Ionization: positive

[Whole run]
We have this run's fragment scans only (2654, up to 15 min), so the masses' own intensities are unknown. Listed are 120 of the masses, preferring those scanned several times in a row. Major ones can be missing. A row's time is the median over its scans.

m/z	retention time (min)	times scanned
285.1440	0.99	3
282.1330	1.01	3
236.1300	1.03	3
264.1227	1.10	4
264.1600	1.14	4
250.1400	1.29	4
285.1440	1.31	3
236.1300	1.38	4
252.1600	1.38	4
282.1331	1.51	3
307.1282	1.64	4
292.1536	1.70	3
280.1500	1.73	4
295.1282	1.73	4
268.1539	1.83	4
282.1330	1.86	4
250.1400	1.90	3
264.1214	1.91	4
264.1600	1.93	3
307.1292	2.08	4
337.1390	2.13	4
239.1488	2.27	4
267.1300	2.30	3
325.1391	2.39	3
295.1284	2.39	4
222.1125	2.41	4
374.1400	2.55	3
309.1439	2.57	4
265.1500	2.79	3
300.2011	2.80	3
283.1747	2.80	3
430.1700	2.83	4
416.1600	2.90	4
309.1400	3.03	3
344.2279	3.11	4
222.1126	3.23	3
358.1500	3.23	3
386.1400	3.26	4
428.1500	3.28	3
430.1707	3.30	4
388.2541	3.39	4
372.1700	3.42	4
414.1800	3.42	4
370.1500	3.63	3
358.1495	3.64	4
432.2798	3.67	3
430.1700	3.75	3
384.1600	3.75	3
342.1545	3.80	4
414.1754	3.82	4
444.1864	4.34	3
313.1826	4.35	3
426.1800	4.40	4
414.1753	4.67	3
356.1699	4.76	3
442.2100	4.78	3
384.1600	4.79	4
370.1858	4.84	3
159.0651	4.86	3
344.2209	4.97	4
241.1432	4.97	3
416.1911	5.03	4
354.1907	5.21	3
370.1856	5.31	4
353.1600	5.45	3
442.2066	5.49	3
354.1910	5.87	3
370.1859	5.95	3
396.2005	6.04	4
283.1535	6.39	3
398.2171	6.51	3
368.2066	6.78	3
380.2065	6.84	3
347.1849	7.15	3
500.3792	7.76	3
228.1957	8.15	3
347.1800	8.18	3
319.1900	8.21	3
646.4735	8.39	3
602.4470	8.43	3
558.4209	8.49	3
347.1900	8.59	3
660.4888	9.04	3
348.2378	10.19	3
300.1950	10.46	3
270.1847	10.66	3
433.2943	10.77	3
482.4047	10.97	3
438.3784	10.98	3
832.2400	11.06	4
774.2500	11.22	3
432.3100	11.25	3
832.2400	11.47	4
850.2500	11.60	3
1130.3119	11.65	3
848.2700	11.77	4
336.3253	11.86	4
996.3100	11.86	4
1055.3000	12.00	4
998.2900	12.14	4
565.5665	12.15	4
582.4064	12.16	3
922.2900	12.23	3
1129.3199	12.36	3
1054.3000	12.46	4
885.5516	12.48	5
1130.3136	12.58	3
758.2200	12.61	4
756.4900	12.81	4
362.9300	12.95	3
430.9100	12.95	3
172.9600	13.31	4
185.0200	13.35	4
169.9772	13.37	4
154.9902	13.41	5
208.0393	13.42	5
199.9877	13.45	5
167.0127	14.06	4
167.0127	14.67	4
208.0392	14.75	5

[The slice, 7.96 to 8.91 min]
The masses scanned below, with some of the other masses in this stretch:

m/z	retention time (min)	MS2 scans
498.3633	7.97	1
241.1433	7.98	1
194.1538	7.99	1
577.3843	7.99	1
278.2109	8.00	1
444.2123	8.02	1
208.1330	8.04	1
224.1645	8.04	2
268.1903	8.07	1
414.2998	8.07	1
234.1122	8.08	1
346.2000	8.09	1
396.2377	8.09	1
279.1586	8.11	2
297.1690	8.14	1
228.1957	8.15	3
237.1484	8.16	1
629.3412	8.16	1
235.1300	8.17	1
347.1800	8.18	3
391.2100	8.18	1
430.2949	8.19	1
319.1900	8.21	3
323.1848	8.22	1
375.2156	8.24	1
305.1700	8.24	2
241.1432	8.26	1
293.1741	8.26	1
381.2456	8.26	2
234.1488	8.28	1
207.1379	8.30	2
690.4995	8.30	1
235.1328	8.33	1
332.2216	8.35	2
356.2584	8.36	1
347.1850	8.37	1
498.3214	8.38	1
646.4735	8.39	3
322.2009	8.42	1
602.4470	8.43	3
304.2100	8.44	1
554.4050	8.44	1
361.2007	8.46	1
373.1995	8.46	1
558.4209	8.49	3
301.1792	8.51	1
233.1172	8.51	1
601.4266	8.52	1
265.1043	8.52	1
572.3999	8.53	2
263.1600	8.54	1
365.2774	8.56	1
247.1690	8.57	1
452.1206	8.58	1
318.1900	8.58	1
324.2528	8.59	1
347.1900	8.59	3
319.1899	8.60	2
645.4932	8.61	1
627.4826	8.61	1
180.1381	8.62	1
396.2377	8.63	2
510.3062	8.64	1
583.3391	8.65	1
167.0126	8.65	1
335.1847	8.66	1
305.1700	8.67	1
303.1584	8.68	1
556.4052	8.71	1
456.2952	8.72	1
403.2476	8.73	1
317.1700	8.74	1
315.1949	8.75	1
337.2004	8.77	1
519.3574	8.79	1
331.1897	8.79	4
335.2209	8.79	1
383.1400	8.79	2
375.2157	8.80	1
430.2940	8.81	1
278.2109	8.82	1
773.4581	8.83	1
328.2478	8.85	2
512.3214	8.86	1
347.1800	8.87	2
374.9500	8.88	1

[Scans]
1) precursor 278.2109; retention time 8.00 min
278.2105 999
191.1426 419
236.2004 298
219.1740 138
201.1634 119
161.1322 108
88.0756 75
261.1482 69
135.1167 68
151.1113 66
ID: Ion C17H28NO2+, likely [M+H]+ of C17H27NO2; structure open.
Fragment ions: 88.0756 C4H10NO+; 135.1167 C10H15+; 151.1113 C10H15O+; 161.1322 C12H17+; 191.1426 C13H19O+; 201.1634 C15H21+; 219.1740 C15H23O+; 236.2004 C15H26NO+; 278.2105 C17H28NO2+ precursor

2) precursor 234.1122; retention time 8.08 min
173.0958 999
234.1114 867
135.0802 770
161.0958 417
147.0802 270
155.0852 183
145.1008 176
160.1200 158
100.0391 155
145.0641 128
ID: Composition C13H16NO3+; not identified further.
Fragment ions: 100.0391 C4H6NO2+; 135.0802 C9H11O+; 145.0641 C10H9O+; 145.1008 C11H13+; 147.0802 C10H11O+; 155.0852 C12H11+; 161.0958 C11H13O+; 173.0958 C12H13O+; 234.1114 C13H16NO3+ precursor

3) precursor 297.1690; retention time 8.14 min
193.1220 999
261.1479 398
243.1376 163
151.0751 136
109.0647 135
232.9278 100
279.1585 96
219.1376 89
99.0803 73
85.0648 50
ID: Composition C16H25O5+; not identified further.
Fragment ions: 85.0648 C5H9O+; 99.0803 C6H11O+; 109.0647 C7H9O+; 151.0751 C9H11O2+; 193.1220 C12H17O2+; 219.1376 C14H19O2+; 243.1376 C16H19O2+; 261.1479 C16H21O3+; 279.1585 C16H23O4+

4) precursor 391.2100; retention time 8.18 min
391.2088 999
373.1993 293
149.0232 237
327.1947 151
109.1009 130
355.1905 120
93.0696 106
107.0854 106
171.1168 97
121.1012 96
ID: Ion formula probably C22H31O6+.
Fragment ions: 93.0696 C7H9+; 107.0854 C8H11+; 109.1009 C8H13+; 121.1012 C9H13+; 149.0232 C8H5O3+; 171.1168 C13H15+; 327.1947 C21H27O3+; 355.1905 C22H27O4+; 373.1993 C22H29O5+; 391.2088 C22H31O6+ precursor

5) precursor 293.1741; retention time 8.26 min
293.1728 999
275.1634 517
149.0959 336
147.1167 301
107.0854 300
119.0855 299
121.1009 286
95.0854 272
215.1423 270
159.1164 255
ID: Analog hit: parthenolide | C=C1C(=O)OC2C1CCC(C)=CCCC1(C)OC21 | [M+H]+ | delta +44.0262 | +C2H4O. Formula C17H24O4, [M+H]+. Treat the relationship as a lead only.
Fragment ions: 95.0854 C7H11+; 107.0854 C8H11+; 119.0855 C9H11+; 121.1009 C9H13+; 147.1167 C11H15+; 149.0959 C10H13O+; 159.1164 C12H15+; 215.1423 C15H19O+; 275.1634 C17H23O3+; 293.1728 C17H25O4+ precursor

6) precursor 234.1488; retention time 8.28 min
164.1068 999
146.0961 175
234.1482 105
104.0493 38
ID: Composition C14H20NO2+; not identified further.
Fragment ions: 146.0961 C10H12N+; 164.1068 C10H14NO+; 234.1482 C14H20NO2+ precursor

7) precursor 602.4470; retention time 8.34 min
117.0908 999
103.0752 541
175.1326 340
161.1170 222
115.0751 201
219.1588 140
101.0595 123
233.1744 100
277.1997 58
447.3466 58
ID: Ion C29H64NO11+, likely [M+NH4]+ of C29H60O11; structure open.
Fragment ions: 101.0595 C5H9O2+; 103.0752 C5H11O2+; 115.0751 C6H11O2+; 117.0908 C6H13O2+; 161.1170 C8H17O3+; 175.1326 C9H19O3+; 219.1588 C11H23O4+; 233.1744 C12H25O4+; 277.1997 C14H29O5+

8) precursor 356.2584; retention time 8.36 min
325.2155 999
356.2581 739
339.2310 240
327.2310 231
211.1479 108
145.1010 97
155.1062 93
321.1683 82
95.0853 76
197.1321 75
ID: Ion formula probably C23H34NO2+.
Fragment ions: 95.0853 C7H11+; 145.1010 C11H13+; 155.1062 C9H15O2+; 197.1321 C15H17+; 211.1479 C16H19+; 325.2155 C22H29O2+; 327.2310 C22H31O2+; 339.2310 C23H31O2+; 356.2581 C23H34NO2+ precursor

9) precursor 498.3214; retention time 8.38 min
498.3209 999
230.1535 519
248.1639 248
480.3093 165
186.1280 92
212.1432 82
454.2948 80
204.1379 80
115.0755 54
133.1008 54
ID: Composition C30H44NO5+; not identified further.
Fragment ions: 115.0755 C6H11O2+; 133.1008 C10H13+; 186.1280 C13H16N+; 204.1379 C13H18NO+; 212.1432 C15H18N+; 230.1535 C15H20NO+; 248.1639 C15H22NO2+; 454.2948 C28H40NO4+; 480.3093 C30H42NO4+; 498.3209 C30H44NO5+ precursor

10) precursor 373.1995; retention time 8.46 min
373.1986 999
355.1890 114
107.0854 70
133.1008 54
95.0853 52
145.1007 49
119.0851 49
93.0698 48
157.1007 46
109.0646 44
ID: Ion formula probably C22H29O5+.
Fragment ions: 93.0698 C7H9+; 95.0853 C7H11+; 107.0854 C8H11+; 109.0646 C7H9O+; 119.0851 C9H11+; 133.1008 C10H13+; 145.1007 C11H13+; 157.1007 C12H13+; 355.1890 C22H27O4+; 373.1986 C22H29O5+ precursor

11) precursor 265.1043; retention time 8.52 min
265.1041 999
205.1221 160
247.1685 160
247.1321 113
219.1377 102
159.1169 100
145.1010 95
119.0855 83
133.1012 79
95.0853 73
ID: Ion formula probably C12H18NaO5+.
Fragment ions: 95.0853 C7H11+; 119.0855 C9H11+; 133.1012 C10H13+; 145.1010 C11H13+; 265.1041 C12H18NaO5+ precursor

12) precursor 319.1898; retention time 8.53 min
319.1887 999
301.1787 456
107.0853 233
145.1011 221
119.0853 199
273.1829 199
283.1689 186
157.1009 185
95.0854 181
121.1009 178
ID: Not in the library, but it fragments like parthenolide (C=C1C(=O)OC2C1CCC(C)=CCCC1(C)OC21) offset by +70.0419 = +C4H6O. Formula C19H26O4, [M+H]+. Treat the relationship as a lead only.
Fragment ions: 95.0854 C7H11+; 107.0853 C8H11+; 119.0853 C9H11+; 121.1009 C9H13+; 145.1011 C11H13+; 157.1009 C12H13+; 283.1689 C19H23O2+; 301.1787 C19H25O3+; 319.1887 C19H27O4+ precursor

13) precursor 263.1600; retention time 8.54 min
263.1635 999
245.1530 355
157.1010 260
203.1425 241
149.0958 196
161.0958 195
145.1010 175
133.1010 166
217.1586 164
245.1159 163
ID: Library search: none. No confident formula.

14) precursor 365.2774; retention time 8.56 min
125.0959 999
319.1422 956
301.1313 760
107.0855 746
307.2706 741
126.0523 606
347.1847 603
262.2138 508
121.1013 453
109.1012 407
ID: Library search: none. No confident formula. By mass alone: 125.0959 C8H13O+, 121.1013 C9H13+, 109.1012 C8H13+, 107.0855 C8H11+.

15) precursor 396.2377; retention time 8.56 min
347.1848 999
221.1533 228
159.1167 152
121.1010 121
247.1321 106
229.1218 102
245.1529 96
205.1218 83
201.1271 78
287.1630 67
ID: Ion C21H34NO6+, likely [M+NH4]+ of C21H30O6; structure open.
Fragment ions: 121.1010 C9H13+; 159.1167 C12H15+; 201.1271 C14H17O+; 205.1218 C13H17O2+; 221.1533 C14H21O2+; 245.1529 C16H21O2+; 247.1321 C15H19O3+; 287.1630 C18H23O3+; 347.1848 C20H27O5+

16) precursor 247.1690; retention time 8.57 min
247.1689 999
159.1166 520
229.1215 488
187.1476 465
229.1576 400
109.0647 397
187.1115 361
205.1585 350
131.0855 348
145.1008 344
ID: Composition C16H23O2+; not identified further.
Fragment ions: 109.0647 C7H9O+; 131.0855 C10H11+; 145.1008 C11H13+; 159.1166 C12H15+; 187.1115 C13H15O+; 187.1476 C14H19+; 205.1585 C14H21O+; 229.1576 C16H21O+; 247.1689 C16H23O2+ precursor

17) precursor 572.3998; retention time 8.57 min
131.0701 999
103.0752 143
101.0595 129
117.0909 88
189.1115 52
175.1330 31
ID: Ion C27H58NO11+, likely [M+NH4]+ of C27H54O11; structure open.
Chance of each structure for C27H54O11 [M+NH4]+: CC(O)COC(C)COC(C)COC(C)COC(C)COC(C)COC(C)COC(C)COC(C)C(=O)O (in silico), p=21%; CC(O)COC(C)COC(C)COC(C)C(=O)OC(C)COC(C)COC(C)COC(C)COC(C)CO, p=6%; CC(O)COC(C)COC(C)COC(C)COC(C)COC(C)COC(C)COC(C)COCCC(=O)O, p=4%; other, p=69%
Fragment ions: 101.0595 C5H9O2+; 103.0752 C5H11O2+; 117.0909 C6H13O2+; 131.0701 C6H11O3+; 189.1115 C9H17O4+

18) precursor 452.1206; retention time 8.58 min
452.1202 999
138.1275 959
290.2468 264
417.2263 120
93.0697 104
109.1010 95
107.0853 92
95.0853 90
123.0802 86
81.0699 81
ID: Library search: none. No confident formula. By mass alone: 138.1275 C9H16N+, 123.0802 C8H11O+, 109.1010 C8H13+, 107.0853 C8H11+, 95.0853 C7H11+, 93.0697 C7H9+, 81.0699 C6H9+.

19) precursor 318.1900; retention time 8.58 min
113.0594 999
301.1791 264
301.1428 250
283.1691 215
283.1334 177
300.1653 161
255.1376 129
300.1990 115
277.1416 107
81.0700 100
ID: Composition C15H28NO6+; not identified further. A better scan would help confirm this.

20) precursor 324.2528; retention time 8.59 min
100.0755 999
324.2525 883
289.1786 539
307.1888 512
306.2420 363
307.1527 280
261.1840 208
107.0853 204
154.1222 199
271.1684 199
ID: Composition C19H34NO3+; not identified further.
Fragment ions: 100.0755 C5H10NO+; 107.0853 C8H11+; 154.1222 C9H16NO+; 261.1840 C17H25O2+; 306.2420 C19H32NO2+; 324.2525 C19H34NO3+ precursor

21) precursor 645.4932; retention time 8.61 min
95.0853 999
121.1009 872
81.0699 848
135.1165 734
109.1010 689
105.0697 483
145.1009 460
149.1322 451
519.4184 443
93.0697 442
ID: Ion formula probably C36H69O9+. This ion alone may not settle the call.
Fragment ions: 81.0699 C6H9+; 93.0697 C7H9+; 95.0853 C7H11+; 105.0697 C8H9+; 109.1010 C8H13+; 121.1009 C9H13+; 135.1165 C10H15+; 145.1009 C11H13+; 149.1322 C11H17+

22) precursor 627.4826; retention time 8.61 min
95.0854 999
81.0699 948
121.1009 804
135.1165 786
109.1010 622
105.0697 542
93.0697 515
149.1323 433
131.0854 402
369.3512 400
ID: Ion C36H67O8+, likely [M+H]+ of C36H66O8; structure open.
Fragment ions: 81.0699 C6H9+; 93.0697 C7H9+; 95.0854 C7H11+; 105.0697 C8H9+; 109.1010 C8H13+; 121.1009 C9H13+; 131.0854 C10H11+; 135.1165 C10H15+; 149.1323 C11H17+

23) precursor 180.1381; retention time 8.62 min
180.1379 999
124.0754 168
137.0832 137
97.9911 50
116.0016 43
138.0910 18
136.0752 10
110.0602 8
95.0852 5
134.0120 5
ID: Composition C11H18NO+; not identified further.
Fragment ions: 110.0602 C6H8NO+; 124.0754 C7H10NO+; 136.0752 C8H10NO+; 137.0832 C8H11NO+•; 138.0910 C8H12NO+; 180.1379 C11H18NO+ precursor

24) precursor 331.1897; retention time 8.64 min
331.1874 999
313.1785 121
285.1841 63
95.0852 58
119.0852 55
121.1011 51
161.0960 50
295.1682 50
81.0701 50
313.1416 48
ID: Level 3: related to the [M+H]+ ion of 3,8,12,16-tetramethyl-7,18-dioxatricyclo[13.3.0.06,8]octadeca-2,11,15-trien-17-one, CC1=CCCC2(C)OC2CCC(C)=CC2OC(=O)C(C)=C2CC1, with +O -H2 (+13.9793 Da). Ion C20H27O4+, neutral C20H26O4. The link is tentative.
Fragment ions: 81.0701 C6H9+; 95.0852 C7H11+; 119.0852 C9H11+; 121.1011 C9H13+; 161.0960 C11H13O+; 285.1841 C19H25O2+; 295.1682 C20H23O2+; 313.1785 C20H25O3+; 331.1874 C20H27O4+ precursor

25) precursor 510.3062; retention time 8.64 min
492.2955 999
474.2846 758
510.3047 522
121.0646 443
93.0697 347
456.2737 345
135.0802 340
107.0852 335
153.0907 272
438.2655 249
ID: Composition C27H44NO8+; not identified further.
Fragment ions: 93.0697 C7H9+; 107.0852 C8H11+; 121.0646 C8H9O+; 135.0802 C9H11O+; 153.0907 C9H13O2+; 456.2737 C27H38NO5+; 474.2846 C27H40NO6+; 492.2955 C27H42NO7+; 510.3047 C27H44NO8+ precursor

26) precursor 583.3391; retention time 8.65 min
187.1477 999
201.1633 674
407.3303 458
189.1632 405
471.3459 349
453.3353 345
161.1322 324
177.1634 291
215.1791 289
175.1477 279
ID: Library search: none. Formula candidates: C31H52O8P+ 0.39. By mass alone: 161.1322 C12H17+.

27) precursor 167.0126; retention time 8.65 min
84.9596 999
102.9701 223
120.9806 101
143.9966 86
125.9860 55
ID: Likely inorganic or metal-containing ion.

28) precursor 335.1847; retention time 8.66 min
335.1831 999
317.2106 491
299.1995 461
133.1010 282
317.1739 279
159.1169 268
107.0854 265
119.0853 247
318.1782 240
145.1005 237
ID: Composition C19H27O5+; not identified further.
Fragment ions: 107.0854 C8H11+; 119.0853 C9H11+; 133.1010 C10H13+; 145.1005 C11H13+; 159.1169 C12H15+; 317.1739 C19H25O4+; 335.1831 C19H27O5+ precursor

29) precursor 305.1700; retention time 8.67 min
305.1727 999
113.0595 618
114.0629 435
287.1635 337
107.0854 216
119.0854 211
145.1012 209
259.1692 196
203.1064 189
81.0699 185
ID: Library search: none. No confident formula. By mass alone: 145.1012 C11H13+, 119.0854 C9H11+, 113.0595 C6H9O2+, 107.0854 C8H11+, 81.0699 C6H9+.

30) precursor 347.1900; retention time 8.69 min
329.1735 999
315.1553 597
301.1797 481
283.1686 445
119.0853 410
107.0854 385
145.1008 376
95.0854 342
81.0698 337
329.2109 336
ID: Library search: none. No confident formula. By mass alone: 145.1008 C11H13+, 119.0853 C9H11+, 107.0854 C8H11+, 95.0854 C7H11+, 81.0698 C6H9+.

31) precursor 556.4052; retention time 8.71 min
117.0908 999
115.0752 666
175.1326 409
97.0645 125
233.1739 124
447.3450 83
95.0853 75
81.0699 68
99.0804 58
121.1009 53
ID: Ion C27H58NO10+, likely [M+NH4]+ of C27H54O10; structure open.
Fragment ions: 81.0699 C6H9+; 95.0853 C7H11+; 97.0645 C6H9O+; 99.0804 C6H11O+; 115.0752 C6H11O2+; 117.0908 C6H13O2+; 121.1009 C9H13+; 175.1326 C9H19O3+; 233.1739 C12H25O4+

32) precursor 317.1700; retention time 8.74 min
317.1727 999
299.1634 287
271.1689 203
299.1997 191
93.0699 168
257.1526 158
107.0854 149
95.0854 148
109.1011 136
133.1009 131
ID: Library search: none. No confident formula. By mass alone: 109.1011 C8H13+, 107.0854 C8H11+, 95.0854 C7H11+, 93.0699 C7H9+.

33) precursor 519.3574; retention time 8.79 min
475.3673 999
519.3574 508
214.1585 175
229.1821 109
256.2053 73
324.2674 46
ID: Ion C33H47N2O3+, likely [M+H]+ of C33H46N2O3; structure open.
Fragment ions: 214.1585 C15H20N+; 229.1821 C16H23N+•; 256.2053 C18H26N+; 324.2674 C23H34N+; 475.3673 C32H47N2O+; 519.3574 C33H47N2O3+ precursor

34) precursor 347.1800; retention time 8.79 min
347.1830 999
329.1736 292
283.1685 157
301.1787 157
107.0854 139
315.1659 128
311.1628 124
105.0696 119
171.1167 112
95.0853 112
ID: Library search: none. No confident formula. By mass alone: 171.1167 C13H15+, 107.0854 C8H11+, 105.0696 C8H9+, 95.0853 C7H11+.

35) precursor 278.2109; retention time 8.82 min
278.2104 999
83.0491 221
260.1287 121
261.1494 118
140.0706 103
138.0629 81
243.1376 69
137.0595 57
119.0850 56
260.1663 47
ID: Composition C17H28NO2+; not identified further.
Fragment ions: 83.0491 C5H7O+; 119.0850 C9H11+; 137.0595 C8H9O2+; 278.2104 C17H28NO2+ precursor

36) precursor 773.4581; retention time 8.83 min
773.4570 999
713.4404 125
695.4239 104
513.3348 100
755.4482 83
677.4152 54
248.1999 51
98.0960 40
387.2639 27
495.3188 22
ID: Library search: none. No confident formula. Precursor loses H2O to 755.4482. By mass alone: 98.0960 C6H12N+.

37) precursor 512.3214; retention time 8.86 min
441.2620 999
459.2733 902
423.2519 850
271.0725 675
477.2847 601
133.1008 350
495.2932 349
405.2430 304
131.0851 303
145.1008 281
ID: Composition C27H46NO8+; not identified further.
Fragment ions: 131.0851 C10H11+; 133.1008 C10H13+; 145.1008 C11H13+; 423.2519 C27H35O4+; 441.2620 C27H37O5+; 459.2733 C27H39O6+; 477.2847 C27H41O7+; 495.2932 C27H43O8+

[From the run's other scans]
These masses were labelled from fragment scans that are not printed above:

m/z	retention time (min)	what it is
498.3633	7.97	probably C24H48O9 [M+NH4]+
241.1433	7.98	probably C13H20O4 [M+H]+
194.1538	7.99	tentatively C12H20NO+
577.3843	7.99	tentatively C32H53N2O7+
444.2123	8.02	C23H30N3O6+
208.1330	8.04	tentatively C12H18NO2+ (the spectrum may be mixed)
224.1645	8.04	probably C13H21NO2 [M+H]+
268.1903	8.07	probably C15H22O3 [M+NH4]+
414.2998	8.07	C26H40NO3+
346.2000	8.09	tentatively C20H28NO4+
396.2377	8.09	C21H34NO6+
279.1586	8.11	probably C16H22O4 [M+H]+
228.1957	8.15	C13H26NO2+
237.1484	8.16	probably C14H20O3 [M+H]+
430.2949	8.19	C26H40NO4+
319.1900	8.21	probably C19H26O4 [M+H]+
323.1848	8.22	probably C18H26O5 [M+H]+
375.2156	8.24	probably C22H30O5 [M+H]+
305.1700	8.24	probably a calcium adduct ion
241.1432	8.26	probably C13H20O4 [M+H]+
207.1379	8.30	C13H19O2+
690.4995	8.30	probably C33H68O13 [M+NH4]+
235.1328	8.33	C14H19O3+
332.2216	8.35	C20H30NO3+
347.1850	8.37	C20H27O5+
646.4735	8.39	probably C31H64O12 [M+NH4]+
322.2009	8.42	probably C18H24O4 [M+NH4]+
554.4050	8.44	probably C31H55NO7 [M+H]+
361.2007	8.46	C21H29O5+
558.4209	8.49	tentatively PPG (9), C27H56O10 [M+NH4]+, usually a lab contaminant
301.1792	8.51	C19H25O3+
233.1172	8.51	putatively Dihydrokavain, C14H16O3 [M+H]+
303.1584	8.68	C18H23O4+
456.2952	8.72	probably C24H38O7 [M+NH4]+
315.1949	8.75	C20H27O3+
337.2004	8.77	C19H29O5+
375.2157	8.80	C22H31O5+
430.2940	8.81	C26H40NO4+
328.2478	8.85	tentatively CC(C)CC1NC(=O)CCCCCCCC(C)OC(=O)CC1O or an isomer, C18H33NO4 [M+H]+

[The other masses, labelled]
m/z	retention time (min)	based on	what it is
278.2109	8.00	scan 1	probably C17H27NO2 [M+H]+
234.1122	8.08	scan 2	C13H16NO3+
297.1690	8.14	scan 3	C16H25O5+
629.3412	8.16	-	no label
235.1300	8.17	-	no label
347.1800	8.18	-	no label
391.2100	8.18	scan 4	tentatively C22H31O6+
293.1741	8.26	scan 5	probably C17H24O4 [M+H]+
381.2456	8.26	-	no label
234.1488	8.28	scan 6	C14H20NO2+
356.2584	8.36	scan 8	tentatively C23H34NO2+
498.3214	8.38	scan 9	C30H44NO5+
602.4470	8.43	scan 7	probably C29H60O11 [M+NH4]+
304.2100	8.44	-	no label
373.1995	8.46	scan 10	tentatively C22H29O5+
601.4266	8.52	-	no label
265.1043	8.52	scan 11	tentatively C12H18NaO5+
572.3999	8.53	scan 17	probably C27H54O11 [M+NH4]+
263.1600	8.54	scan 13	no label
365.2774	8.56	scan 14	no label
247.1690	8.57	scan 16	C16H23O2+
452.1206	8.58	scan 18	no label
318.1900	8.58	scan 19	probably C15H28NO6+
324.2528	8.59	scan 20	C19H34NO3+
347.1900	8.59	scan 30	no label
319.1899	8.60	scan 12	probably C19H26O4 [M+H]+
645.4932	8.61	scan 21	tentatively C36H69O9+
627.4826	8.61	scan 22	probably C36H66O8 [M+H]+
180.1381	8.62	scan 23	C11H18NO+
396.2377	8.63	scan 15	probably C21H30O6 [M+NH4]+
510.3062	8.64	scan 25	C27H44NO8+
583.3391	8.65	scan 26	no label
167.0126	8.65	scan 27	probably an inorganic or metal-containing ion
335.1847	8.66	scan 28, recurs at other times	C19H27O5+ (perhaps background, or a peak's tail)
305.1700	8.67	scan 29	no label
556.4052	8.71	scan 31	probably C27H54O10 [M+NH4]+
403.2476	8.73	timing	probably [M+H-2H2O]+ of the molecule that gives 456.2952 (C24H38O7)
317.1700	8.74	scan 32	no label
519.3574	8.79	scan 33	probably C33H46N2O3 [M+H]+
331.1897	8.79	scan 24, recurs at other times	probably C20H26O4 [M+H]+ (perhaps background, or a peak's tail)
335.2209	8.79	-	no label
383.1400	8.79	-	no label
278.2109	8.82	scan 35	C17H28NO2+
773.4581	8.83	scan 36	no label
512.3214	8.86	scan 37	C27H46NO8+
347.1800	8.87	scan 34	no label
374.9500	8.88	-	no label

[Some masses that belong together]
- At 8.72 min, 2 masses probably come from one molecule, C24H38O7: 456.2952 [M+NH4]+ and 403.2476 [M+H-2H2O]+.